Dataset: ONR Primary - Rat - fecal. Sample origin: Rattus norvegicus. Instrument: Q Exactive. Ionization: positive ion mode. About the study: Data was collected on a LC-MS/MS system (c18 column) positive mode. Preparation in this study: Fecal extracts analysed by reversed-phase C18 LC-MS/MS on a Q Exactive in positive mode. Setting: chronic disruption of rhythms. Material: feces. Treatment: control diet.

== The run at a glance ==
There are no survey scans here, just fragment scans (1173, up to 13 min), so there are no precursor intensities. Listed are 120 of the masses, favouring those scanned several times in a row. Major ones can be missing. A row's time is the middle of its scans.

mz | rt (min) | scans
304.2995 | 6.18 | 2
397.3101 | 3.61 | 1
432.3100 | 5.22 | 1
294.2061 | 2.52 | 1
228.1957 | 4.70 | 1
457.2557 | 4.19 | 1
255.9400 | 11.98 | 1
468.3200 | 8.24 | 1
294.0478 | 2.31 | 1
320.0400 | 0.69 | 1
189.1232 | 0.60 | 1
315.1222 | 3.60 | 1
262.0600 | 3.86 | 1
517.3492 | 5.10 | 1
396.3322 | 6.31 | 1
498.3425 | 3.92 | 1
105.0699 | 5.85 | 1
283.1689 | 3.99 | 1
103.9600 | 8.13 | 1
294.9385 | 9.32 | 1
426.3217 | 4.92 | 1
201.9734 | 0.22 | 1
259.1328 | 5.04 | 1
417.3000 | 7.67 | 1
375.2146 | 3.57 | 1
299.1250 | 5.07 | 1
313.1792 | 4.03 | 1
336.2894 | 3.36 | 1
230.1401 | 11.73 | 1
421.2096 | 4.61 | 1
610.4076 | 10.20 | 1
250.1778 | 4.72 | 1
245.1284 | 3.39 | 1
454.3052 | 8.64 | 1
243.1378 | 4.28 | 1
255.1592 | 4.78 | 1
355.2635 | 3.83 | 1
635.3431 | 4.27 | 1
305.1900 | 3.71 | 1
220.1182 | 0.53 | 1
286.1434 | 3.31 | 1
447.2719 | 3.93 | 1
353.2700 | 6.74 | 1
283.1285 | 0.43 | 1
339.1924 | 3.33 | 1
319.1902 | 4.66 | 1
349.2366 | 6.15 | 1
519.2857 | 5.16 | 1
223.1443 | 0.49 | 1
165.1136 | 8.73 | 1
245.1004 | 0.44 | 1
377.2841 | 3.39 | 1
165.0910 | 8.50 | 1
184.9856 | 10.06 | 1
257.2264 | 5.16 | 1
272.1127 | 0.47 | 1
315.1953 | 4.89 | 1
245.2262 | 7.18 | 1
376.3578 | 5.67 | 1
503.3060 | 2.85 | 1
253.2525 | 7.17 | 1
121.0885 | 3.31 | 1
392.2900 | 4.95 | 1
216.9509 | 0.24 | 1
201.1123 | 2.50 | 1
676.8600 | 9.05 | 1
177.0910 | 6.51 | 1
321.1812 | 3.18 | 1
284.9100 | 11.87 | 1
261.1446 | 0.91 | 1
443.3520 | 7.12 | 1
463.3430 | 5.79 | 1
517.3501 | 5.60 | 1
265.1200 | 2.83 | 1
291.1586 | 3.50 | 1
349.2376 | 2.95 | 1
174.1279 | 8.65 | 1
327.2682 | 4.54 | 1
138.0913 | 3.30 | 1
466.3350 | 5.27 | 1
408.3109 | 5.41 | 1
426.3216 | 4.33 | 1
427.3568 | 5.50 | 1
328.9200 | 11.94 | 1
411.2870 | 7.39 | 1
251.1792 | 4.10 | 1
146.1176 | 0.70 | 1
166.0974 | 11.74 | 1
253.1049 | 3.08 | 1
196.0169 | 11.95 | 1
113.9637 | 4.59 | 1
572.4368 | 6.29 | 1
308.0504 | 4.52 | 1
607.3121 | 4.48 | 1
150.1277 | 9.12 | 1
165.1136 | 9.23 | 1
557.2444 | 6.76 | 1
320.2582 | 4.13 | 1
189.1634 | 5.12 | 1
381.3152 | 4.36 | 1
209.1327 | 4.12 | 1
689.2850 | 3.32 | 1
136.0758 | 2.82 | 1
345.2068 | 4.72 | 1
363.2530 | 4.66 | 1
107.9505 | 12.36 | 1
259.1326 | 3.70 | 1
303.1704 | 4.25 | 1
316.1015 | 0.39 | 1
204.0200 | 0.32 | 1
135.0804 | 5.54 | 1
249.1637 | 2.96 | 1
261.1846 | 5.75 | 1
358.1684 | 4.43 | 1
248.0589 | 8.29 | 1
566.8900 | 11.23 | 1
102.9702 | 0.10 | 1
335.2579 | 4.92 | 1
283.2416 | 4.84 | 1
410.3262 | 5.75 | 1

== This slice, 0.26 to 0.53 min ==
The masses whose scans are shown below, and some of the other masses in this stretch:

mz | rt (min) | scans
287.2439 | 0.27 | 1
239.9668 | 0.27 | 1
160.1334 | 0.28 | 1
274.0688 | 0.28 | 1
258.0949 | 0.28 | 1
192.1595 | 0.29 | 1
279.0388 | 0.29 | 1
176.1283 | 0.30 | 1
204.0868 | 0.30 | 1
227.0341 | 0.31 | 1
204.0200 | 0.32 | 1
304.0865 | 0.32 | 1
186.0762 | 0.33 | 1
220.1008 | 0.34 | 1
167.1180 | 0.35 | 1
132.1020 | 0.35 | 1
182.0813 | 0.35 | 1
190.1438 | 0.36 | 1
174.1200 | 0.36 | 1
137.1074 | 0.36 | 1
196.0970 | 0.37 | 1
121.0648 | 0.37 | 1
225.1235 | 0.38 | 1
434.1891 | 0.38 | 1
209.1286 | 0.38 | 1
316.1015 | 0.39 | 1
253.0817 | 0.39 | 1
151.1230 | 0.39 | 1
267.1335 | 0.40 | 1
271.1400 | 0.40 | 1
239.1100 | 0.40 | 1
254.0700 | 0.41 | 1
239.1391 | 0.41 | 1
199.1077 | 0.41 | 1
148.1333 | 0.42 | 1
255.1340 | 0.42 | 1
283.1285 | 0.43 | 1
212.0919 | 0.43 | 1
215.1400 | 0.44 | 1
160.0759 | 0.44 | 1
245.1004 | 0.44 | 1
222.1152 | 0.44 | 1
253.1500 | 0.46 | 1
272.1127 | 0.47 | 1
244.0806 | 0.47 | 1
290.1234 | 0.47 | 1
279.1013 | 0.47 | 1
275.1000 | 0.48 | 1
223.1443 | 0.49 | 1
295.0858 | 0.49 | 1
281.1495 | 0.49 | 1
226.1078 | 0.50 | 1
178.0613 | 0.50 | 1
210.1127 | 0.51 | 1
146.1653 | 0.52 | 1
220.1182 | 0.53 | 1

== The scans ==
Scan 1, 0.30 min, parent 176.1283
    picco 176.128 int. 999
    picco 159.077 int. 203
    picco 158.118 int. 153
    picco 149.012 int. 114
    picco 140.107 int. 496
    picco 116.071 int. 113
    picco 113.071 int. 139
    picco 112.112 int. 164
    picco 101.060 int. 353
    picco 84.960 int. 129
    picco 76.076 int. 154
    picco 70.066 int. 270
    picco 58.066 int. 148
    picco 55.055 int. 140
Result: Tentatively 5-(2-hydroxypropylamino)pentanoic acid, CC(O)CNCCCCC(=O)O (C8H17NO3, [M+H]+). (p = 0.61).
Fragment ions:
- 55.055 C4H7+
- 58.066 C3H8N+
- 70.066 C4H8N+
- 76.076 C3H10NO+
- 101.060 C5H9O2+ (C3H9NO lost)
- 112.112 C7H14N+ (CH2O2 + H2O lost)
- 116.071 C5H10NO2+ (C3H8O lost)
- 140.107 C8H14NO+ (2 H2O lost)
- 158.118 C8H16NO2+ (H2O lost)
- 176.128 C8H18NO3+ (precursor)
Ranked candidates for C8H17NO3 [M+H]+:
- 5-(2-hydroxypropylamino)pentanoic acid, CC(O)CNCCCCC(=O)O 61%
- 5-(3-hydroxypropylamino)pentanoic acid, O=C(O)CCCCNCCCO 9%
- none of these 30%

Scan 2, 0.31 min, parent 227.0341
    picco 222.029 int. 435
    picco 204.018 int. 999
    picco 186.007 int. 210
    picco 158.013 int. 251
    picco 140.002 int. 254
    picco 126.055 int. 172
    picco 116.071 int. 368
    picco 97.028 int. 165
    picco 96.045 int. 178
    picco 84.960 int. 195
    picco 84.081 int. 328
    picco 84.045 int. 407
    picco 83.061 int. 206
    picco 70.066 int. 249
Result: Fragments with one fitting formula: 96.045 C5H6NO+, 84.045 C4H6NO+, 83.061 C4H7N2+, 70.066 C4H8N+. Commonly read as 84.045 (glutamate or glutamine fragment), 70.066 (proline immonium), though other structures fit. Formula: undetermined. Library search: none.

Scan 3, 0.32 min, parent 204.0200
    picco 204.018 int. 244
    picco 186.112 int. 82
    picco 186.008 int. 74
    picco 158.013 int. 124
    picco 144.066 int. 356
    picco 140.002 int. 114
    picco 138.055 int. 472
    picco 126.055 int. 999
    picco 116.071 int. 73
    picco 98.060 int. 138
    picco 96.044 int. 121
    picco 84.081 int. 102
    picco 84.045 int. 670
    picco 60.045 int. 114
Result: Fragments with one fitting formula: 126.055 C6H8NO2+. Formula: undetermined. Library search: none.

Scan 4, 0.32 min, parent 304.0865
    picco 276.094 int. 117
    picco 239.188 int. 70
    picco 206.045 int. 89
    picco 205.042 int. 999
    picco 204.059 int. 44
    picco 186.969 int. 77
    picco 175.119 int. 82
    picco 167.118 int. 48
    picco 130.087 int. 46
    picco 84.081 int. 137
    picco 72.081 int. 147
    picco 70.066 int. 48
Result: Fragments with one fitting formula: 84.081 C5H10N+, 72.081 C4H10N+. Formula: undetermined. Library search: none.

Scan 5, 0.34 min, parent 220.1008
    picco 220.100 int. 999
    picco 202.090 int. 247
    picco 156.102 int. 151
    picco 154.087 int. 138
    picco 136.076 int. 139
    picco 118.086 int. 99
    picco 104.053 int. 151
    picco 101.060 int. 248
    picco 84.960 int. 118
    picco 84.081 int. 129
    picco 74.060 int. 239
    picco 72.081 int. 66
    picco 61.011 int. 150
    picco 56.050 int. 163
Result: Likely formula C9H17NO3S ([M+H]+, ion C9H18NO3S+). (p = 0.75). Class: Carboxylic acids and derivatives.
Fragment ions:
- 56.050 C3H6N+
- 61.011 C2H5S+
- 72.081 C4H10N+
- 74.060 C3H8NO+
- 84.081 C5H10N+
- 101.060 C5H9O2+
- 104.053 C4H10NS+
- 118.086 C5H12NO2+
- 136.076 C8H10NO+
- 154.087 C8H12NO2+
- 156.102 C8H14NO2+ (CH4OS lost)
- 202.090 C9H16NO2S+ (H2O lost)
- 220.100 C9H18NO3S+ (precursor)

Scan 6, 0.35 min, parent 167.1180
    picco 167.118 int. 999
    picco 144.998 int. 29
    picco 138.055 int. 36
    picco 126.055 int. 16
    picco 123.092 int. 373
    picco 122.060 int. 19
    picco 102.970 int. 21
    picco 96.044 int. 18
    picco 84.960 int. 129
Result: The ion is C9H15N2O+. A better scan would help confirm this. (p = 0.97).
Fragment ions:
- 96.044 C5H6NO+ (C4H9N lost)
- 122.060 C7H8NO+ (C2H7N lost)
- 123.092 C7H11N2+ (C2H4O lost)
- 167.118 C9H15N2O+ (precursor)

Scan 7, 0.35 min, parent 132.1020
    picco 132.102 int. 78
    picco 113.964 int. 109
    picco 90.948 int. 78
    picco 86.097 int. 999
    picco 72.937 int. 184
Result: [M+H]+ of C6H13NO2; a weak lead is Isoleucine, CCC(C)C(N)C(=O)O or something close to it. (p = 0.61). Class: Carboxylic acids and derivatives.
Fragment ions:
- 86.097 C5H12N+ (CH2O2 lost)
- 132.102 C6H14NO2+ (precursor)

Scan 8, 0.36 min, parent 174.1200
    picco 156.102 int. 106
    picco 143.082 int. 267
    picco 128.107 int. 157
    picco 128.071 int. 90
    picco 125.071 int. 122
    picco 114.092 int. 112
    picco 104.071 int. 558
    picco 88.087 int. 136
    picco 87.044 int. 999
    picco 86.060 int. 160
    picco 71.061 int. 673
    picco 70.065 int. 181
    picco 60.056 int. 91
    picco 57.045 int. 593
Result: Formula: undetermined. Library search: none.

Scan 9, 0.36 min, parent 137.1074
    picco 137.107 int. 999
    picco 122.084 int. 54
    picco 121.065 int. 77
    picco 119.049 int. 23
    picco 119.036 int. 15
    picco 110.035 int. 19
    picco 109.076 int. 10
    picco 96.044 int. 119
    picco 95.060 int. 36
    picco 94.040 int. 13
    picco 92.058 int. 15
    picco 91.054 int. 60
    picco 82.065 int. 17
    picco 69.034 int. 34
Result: Likely formula C8H12N2 ([M+H]+, ion C8H13N2+).

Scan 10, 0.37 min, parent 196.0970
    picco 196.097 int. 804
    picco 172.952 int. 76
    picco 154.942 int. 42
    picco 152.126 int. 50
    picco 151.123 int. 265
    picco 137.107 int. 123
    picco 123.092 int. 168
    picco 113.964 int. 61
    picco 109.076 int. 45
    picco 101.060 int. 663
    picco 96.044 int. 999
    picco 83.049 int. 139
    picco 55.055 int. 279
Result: The ion is C10H14NO3+. (p = 0.99).
Fragment ions:
- 55.055 C4H7+
- 83.049 C5H7O+
- 96.044 C5H6NO+
- 101.060 C5H9O2+ (C5H5NO lost)
- 196.097 C10H14NO3+ (precursor)
Ranked candidates for C10H13NO3 [M+H]+:
- 5-(4-oxo-1-pyridinyl)pentanoic acid, O=C(O)CCCCn1ccc(=O)cc1 14%
- O=C([O-])CCCC[n+]1cccc(O)c1 (in silico) 3%
- none of these 83%

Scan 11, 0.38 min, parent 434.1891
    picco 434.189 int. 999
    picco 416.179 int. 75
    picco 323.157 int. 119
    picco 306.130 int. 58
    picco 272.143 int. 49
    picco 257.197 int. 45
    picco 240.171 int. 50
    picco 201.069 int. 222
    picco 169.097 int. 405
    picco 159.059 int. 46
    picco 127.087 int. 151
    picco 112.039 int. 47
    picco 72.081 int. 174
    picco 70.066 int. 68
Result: Likely formula C17H31N5O4S2 ([M+H]+, ion C17H32N5O4S2+). (p = 0.87). Class: Carboxylic acids and derivatives.
Fragment ions:
- 70.066 C4H8N+
- 72.081 C4H10N+
- 112.039 C5H6NO2+
- 127.087 C6H11N2O+
- 159.059 C6H11N2OS+
- 169.097 C8H13N2O2+
- 240.171 C12H22N3O2+
- 257.197 C12H25N4O2+
- 272.143 C12H22N3O2S+
- 306.130 C12H24N3O2S2+
- 323.157 C12H27N4O2S2+
- 416.179 C17H30N5O3S2+ (H2O lost)
- 434.189 C17H32N5O4S2+ (precursor)

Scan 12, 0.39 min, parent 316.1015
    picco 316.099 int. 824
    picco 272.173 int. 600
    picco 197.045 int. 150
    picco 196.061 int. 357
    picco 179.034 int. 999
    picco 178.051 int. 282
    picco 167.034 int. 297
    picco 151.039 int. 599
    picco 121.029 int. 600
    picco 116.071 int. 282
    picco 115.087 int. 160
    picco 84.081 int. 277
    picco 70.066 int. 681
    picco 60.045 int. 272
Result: [M+Na]+ of C11H19NO8; a weak lead is N-Acetylmuramic Acid, CC(=O)NC1C(O)OC(CO)C(O)C1OC(C)C(=O)O or something close to it. A better scan would help confirm this. (p = 0.53).
Fragment ions:
- 60.045 C2H6NO+
- 70.066 C4H8N+
- 84.081 C5H10N+
- 116.071 C5H10NO2+
- 121.029 C7H5O2+
- 151.039 C8H7O3+
- 167.034 C8H7O4+
- 178.051 C9H8NO3+
- 179.034 C9H7O4+
- 196.061 C9H10NO4+
- 197.045 C9H9O5+
- 316.099 C11H19NNaO8+ (precursor)
Ranked candidates for C11H19NO8 [M+Na]+:
- N-Acetylmuramic Acid, CC(=O)NC1C(O)OC(CO)C(O)C1OC(C)C(=O)O 37%
- none of these 63%

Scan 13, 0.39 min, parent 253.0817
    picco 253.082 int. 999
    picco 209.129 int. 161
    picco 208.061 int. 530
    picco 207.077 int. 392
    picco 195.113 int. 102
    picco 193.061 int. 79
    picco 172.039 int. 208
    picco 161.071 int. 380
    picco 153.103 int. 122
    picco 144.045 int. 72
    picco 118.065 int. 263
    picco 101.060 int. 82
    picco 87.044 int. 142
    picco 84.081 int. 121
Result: Likely formula C11H12N2O5 ([M+H]+, ion C11H13N2O5+). (p = 0.86).
Fragment ions:
- 84.081 C5H10N+
- 87.044 C4H7O2+
- 101.060 C5H9O2+
- 118.065 C8H8N+
- 144.045 C9H6NO+
- 153.103 C8H13N2O+ (C3O4 lost)
- 161.071 C9H9N2O+ (C2H4O4 lost)
- 172.039 C10H6NO2+
- 193.061 C9H9N2O3+ (C2H4O2 lost)
- 207.077 C10H11N2O3+ (CH2O2 lost)
- 208.061 C10H10NO4+ (CH3NO lost)
- 253.082 C11H13N2O5+ (precursor)

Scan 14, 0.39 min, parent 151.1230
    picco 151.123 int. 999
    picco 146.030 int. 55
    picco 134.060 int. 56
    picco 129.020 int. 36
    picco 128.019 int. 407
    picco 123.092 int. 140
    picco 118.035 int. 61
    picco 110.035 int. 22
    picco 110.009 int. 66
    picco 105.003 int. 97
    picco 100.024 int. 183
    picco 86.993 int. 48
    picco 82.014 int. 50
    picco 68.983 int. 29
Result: The ion is C9H15N2+. A better scan would help confirm this.

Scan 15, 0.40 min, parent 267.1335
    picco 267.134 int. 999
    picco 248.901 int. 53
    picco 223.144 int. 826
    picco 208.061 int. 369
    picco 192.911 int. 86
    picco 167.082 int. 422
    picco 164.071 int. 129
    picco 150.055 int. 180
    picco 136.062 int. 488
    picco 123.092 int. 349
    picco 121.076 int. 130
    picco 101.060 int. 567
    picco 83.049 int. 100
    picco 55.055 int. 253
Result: Tentative composition C13H19N2O4+. Another ion of the same compound would help confirm this. (p = 0.80).
Fragment ions:
- 55.055 C4H7+
- 83.049 C5H7O+
- 101.060 C5H9O2+
- 121.076 C7H9N2+
- 123.092 C7H11N2+
- 150.055 C8H8NO2+
- 164.071 C9H10NO2+
- 167.082 C8H11N2O2+
- 208.061 C10H10NO4+ (C3H9N lost)
- 223.144 C12H19N2O2+ (CO2 lost)
- 267.134 C13H19N2O4+ (precursor)

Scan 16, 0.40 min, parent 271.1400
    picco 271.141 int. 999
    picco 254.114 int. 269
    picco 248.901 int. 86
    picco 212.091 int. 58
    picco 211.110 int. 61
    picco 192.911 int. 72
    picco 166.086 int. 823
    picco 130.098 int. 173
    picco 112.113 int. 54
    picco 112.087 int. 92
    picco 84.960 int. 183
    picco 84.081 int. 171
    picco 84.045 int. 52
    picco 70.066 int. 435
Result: The ion is C11H19N4O4+. (p = 0.99). Class: Carboxylic acids and derivatives.
Fragment ions:
- 70.066 C4H8N+
- 84.045 C4H6NO+
- 84.081 C5H10N+
- 112.087 C5H10N3+
- 112.113 C7H14N+
- 130.098 C5H12N3O+
- 166.086 C9H12NO2+
- 254.114 C11H16N3O4+ (NH3 lost)
- 271.141 C11H19N4O4+ (precursor)

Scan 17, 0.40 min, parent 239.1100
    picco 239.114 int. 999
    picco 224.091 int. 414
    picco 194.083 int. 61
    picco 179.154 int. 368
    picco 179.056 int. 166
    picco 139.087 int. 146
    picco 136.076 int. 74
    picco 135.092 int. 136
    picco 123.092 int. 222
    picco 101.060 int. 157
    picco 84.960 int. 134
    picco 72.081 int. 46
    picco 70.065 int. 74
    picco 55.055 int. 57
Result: Fragments with one fitting formula: 139.087 C7H11N2O+, 101.060 C5H9O2+, 72.081 C4H10N+, 70.065 C4H8N+, 55.055 C4H7+. Commonly read as 70.065 (proline immonium), though other structures fit. Formula: undetermined. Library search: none.

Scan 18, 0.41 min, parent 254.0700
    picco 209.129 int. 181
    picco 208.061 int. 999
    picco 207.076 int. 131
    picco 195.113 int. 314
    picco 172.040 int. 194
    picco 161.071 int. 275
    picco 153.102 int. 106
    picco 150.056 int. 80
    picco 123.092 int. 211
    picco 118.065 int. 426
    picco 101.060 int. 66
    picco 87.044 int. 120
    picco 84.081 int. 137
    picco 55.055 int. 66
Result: Fragments with one fitting formula: 123.092 C7H11N2+, 118.065 C8H8N+, 101.060 C5H9O2+, 87.044 C4H7O2+, 84.081 C5H10N+, 55.055 C4H7+. Formula: undetermined. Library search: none.

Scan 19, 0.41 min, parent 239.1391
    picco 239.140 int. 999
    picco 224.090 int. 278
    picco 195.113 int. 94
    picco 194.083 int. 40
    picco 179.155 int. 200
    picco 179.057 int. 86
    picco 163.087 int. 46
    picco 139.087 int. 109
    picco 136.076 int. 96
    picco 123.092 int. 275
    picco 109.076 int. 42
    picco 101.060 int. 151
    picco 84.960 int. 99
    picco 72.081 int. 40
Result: Likely formula C12H18N2O3 ([M+H]+, ion C12H19N2O3+). A better scan would help confirm this. (p = 0.79).
Fragment ions:
- 72.081 C4H10N+
- 101.060 C5H9O2+
- 109.076 C6H9N2+
- 123.092 C7H11N2+
- 136.076 C8H10NO+
- 139.087 C7H11N2O+
- 163.087 C9H11N2O+ (C3H8O2 lost)
- 195.113 C10H15N2O2+ (C2H4O lost)
- 239.140 C12H19N2O3+ (precursor)
Ranked candidates for C12H18N2O3 [M+H]+:
- NCCCNC(Cc1ccc(O)cc1)C(=O)O 31%
- none of these 69%

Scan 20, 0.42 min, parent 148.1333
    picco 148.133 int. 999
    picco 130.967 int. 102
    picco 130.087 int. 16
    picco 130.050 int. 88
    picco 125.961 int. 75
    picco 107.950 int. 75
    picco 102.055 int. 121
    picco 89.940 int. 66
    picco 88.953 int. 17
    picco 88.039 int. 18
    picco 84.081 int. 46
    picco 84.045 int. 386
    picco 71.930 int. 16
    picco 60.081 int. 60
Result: Tentative composition C7H18NO2+.

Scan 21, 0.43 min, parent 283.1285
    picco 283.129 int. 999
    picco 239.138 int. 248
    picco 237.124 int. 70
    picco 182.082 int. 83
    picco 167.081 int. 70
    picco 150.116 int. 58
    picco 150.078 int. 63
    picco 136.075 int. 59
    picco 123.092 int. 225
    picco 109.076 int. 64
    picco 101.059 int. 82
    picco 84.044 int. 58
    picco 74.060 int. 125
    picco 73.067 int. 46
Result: The ion is C13H19N2O5+. (p = 0.95). Class: Carboxylic acids and derivatives. A better scan would help confirm this.
Fragment ions:
- 74.060 C3H8NO+
- 84.044 C4H6NO+
- 101.059 C5H9O2+
- 109.076 C6H9N2+
- 123.092 C7H11N2+
- 136.075 C8H10NO+
- 150.078 C8H10N2O+•
- 150.116 C9H14N2+•
- 167.081 C8H11N2O2+
- 182.082 C9H12NO3+
- 237.124 C12H17N2O3+ (CH2O2 lost)
- 283.129 C13H19N2O5+ (precursor)

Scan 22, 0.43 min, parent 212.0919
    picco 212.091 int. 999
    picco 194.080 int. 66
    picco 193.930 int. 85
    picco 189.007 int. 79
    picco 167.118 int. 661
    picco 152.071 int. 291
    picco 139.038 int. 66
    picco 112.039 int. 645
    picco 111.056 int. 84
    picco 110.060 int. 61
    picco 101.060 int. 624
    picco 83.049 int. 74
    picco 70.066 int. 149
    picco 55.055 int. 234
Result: Likely formula C10H13NO4 ([M+H]+, ion C10H14NO4+). (p = 0.80).
Fragment ions:
- 55.055 C4H7+
- 70.066 C4H8N+
- 83.049 C5H7O+
- 101.060 C5H9O2+
- 110.060 C6H8NO+
- 112.039 C5H6NO2+
- 139.038 C7H7O3+ (C3H7NO lost)
- 152.071 C8H10NO2+ (C2H4O2 lost)
- 212.091 C10H14NO4+ (precursor)

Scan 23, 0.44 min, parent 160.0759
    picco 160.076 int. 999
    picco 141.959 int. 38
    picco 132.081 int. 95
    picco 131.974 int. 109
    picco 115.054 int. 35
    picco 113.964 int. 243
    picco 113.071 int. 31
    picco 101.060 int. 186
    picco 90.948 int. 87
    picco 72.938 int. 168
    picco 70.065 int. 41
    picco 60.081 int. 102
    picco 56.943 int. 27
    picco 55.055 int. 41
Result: Tentative composition C10H10NO+.

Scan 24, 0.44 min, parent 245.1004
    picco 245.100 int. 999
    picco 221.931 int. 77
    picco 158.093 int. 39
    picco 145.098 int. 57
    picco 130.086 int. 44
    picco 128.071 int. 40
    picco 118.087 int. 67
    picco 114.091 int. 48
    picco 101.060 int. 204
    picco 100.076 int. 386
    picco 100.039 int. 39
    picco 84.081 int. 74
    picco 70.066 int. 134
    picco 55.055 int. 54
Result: Fragments with one fitting formula: 128.071 C6H10NO2+, 101.060 C5H9O2+, 100.076 C5H10NO+, 100.039 C4H6NO2+, 84.081 C5H10N+, 70.066 C4H8N+, 55.055 C4H7+. Commonly read as 84.081 (lysine or pipecolate immonium), 70.066 (proline immonium), though other structures fit. Formula: undetermined. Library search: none.

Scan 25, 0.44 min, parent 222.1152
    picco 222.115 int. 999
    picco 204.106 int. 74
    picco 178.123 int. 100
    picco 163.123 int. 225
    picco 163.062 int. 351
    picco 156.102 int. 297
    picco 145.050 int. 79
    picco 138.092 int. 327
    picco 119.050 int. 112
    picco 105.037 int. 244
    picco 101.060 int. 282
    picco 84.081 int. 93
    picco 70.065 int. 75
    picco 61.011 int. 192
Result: Fragments with one fitting formula: 101.060 C5H9O2+, 84.081 C5H10N+, 70.065 C4H8N+. Commonly read as 84.081 (lysine or pipecolate immonium), 70.065 (proline immonium), though other structures fit. Formula: undetermined. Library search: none.

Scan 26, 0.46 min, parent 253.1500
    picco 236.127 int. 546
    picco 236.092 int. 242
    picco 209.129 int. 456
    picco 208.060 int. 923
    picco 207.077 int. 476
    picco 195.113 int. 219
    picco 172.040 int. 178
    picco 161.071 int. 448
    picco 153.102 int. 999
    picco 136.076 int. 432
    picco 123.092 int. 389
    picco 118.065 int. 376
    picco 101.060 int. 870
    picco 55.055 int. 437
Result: Fragments with one fitting formula: 123.092 C7H11N2+, 118.065 C8H8N+. Formula: undetermined. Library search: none.

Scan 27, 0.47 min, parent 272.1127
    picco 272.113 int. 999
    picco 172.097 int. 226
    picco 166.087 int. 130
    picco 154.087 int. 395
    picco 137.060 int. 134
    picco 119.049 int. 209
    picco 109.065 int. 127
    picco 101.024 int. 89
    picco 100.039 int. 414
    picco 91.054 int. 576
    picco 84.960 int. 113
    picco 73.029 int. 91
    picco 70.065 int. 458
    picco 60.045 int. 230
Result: Tentative composition C12H18NO6+. Another ion of the same compound would help confirm this. (p = 0.65).
Fragment ions:
- 60.045 C2H6NO+
- 70.065 C4H8N+
- 73.029 C3H5O2+
- 91.054 C7H7+
- 100.039 C4H6NO2+
- 101.024 C4H5O3+
- 109.065 C7H9O+
- 119.049 C8H7O+
- 137.060 C8H9O2+
- 154.087 C8H12NO2+
- 166.087 C9H12NO2+
- 172.097 C8H14NO3+
- 272.113 C12H18NO6+ (precursor)

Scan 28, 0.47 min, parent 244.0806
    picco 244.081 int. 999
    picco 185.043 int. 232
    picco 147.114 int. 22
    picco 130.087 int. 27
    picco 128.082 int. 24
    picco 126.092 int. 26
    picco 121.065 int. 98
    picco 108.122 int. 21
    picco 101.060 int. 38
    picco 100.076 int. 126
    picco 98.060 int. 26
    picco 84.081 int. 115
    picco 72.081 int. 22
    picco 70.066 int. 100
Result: Fragments with one fitting formula: 130.087 C6H12NO2+, 128.082 C5H10N3O+, 126.092 C7H12NO+, 101.060 C5H9O2+, 100.076 C5H10NO+, 84.081 C5H10N+, 72.081 C4H10N+, 70.066 C4H8N+. Commonly read as 84.081 (lysine or pipecolate immonium), 70.066 (proline immonium), though other structures fit. Formula: undetermined. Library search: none.

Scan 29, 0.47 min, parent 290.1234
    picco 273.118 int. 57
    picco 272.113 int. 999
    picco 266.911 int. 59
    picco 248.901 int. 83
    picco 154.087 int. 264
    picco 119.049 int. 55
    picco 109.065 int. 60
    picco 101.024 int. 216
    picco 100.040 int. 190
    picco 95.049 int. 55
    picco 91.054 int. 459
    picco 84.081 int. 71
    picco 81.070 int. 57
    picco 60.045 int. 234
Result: Likely formula C12H19NO7 ([M+H]+, ion C12H20NO7+). (p = 0.95).
Fragment ions:
- 60.045 C2H6NO+
- 81.070 C6H9+
- 84.081 C5H10N+
- 91.054 C7H7+
- 95.049 C6H7O+
- 100.040 C4H6NO2+
- 101.024 C4H5O3+
- 109.065 C7H9O+
- 119.049 C8H7O+
- 154.087 C8H12NO2+
- 272.113 C12H18NO6+ (H2O lost)

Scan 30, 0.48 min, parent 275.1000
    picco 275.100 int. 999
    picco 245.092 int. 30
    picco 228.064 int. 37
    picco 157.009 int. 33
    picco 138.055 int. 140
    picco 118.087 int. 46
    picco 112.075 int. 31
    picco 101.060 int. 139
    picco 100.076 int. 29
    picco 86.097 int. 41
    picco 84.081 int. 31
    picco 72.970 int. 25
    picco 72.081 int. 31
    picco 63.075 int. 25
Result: Tentative composition C12H16N2NaO4+. (p = 0.65).
Fragment ions:
- 72.081 C4H10N+
- 84.081 C5H10N+
- 86.097 C5H12N+
- 100.076 C5H10NO+
- 101.060 C5H9O2+
- 112.075 C6H10NO+
- 118.087 C5H12NO2+
- 138.055 C7H8NO2+
- 228.064 C11H11NNaO3+ (CH5NO lost)
- 275.100 C12H16N2NaO4+ (precursor)

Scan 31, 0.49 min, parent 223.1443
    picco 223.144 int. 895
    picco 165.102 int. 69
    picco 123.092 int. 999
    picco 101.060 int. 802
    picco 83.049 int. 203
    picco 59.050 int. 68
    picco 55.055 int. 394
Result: Tentative composition C12H19N2O2+. (p = 0.84).
Fragment ions:
- 55.055 C4H7+
- 59.050 C3H7O+
- 83.049 C5H7O+
- 101.060 C5H9O2+
- 123.092 C7H11N2+
- 165.102 C9H13N2O+ (C3H6O lost)
- 223.144 C12H19N2O2+ (precursor)

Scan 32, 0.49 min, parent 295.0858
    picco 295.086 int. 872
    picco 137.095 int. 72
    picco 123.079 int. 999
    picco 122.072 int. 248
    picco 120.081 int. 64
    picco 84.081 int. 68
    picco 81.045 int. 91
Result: Likely formula C12H14N4O3S ([M+H]+, ion C12H15N4O3S+). (p = 0.72).
Fragment ions:
- 81.045 C4H5N2+
- 84.081 C5H10N+
- 120.081 C8H10N+
- 122.072 C6H8N3+
- 123.079 C6H9N3+•
- 295.086 C12H15N4O3S+ (precursor)
Ranked candidates for C12H14N4O3S [M+H]+:
- Cc1ncc(Cn2c(C)c(CC(=O)O)sc2=O)c(N)n1 (in silico) 13%
- none of these 87%

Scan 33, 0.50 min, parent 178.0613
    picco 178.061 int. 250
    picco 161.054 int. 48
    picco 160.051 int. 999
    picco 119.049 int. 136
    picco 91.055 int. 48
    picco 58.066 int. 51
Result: Likely formula C8H7N3O2 ([M+H]+, ion C8H8N3O2+). (p = 0.76).
Fragment ions:
- 91.055 C7H7+ (CHN3O2 lost)
- 160.051 C8H6N3O+ (H2O lost)
- 178.061 C8H8N3O2+ (precursor)

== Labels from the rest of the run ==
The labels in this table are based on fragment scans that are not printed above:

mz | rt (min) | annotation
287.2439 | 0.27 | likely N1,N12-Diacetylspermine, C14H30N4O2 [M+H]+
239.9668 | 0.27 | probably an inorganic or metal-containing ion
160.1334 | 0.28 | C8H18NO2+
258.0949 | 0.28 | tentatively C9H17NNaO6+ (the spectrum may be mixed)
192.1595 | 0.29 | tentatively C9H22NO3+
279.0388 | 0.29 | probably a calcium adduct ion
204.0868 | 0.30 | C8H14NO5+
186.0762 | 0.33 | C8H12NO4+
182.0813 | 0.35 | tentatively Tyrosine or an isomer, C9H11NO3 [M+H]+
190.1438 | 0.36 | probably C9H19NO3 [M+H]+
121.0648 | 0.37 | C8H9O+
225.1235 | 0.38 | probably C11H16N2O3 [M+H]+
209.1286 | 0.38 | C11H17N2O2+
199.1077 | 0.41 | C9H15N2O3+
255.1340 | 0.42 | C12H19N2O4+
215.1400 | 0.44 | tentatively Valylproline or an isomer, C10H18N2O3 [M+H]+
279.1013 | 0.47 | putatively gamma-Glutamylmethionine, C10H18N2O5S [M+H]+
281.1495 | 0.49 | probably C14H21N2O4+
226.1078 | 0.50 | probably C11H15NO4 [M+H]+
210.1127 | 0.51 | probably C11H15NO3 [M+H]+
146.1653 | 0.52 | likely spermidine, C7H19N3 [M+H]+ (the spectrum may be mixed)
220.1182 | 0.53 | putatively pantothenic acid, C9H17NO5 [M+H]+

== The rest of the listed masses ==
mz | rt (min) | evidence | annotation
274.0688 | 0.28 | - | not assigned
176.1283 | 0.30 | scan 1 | tentatively 5-(2-hydroxypropylamino)pentanoic acid, C8H17NO3 [M+H]+
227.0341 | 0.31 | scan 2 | not assigned
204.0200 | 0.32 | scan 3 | not assigned
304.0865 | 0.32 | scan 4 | not assigned
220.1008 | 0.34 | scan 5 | probably C9H17NO3S [M+H]+
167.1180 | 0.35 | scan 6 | probably C9H15N2O+
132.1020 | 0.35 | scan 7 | tentatively Isoleucine or an isomer, C6H13NO2 [M+H]+
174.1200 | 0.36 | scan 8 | not assigned
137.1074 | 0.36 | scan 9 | probably C8H12N2 [M+H]+
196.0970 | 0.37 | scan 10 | C10H14NO3+
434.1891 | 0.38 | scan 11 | probably C17H31N5O4S2 [M+H]+
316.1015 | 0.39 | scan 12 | tentatively N-Acetylmuramic Acid or an isomer, C11H19NO8 [M+Na]+
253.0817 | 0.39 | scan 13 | probably C11H12N2O5 [M+H]+
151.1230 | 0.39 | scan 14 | probably C9H15N2+
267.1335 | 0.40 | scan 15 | tentatively C13H19N2O4+
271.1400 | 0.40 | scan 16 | C11H19N4O4+
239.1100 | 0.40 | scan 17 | not assigned
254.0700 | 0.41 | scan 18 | not assigned
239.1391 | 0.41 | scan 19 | probably C12H18N2O3 [M+H]+
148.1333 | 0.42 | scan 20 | tentatively C7H18NO2+
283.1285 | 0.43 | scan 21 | probably C13H19N2O5+
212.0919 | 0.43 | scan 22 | probably C10H13NO4 [M+H]+
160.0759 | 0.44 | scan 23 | tentatively C10H10NO+
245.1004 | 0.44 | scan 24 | not assigned
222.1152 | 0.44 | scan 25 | not assigned
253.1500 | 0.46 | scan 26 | not assigned
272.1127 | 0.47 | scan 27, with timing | probably [M+H-H2O]+ of the molecule that gives 290.1234 (C12H19NO7)
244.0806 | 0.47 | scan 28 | not assigned
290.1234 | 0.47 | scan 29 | probably C12H19NO7 [M+H]+
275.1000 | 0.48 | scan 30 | tentatively C12H16N2NaO4+
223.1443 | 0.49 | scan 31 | tentatively C12H19N2O2+
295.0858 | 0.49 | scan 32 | probably C12H14N4O3S [M+H]+
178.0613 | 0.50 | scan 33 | probably C8H7N3O2 [M+H]+

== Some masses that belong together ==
- At 0.47 min, 2 masses probably come from one molecule, C12H19NO7: 290.1234 [M+H]+ and 272.1127 [M+H-H2O]+.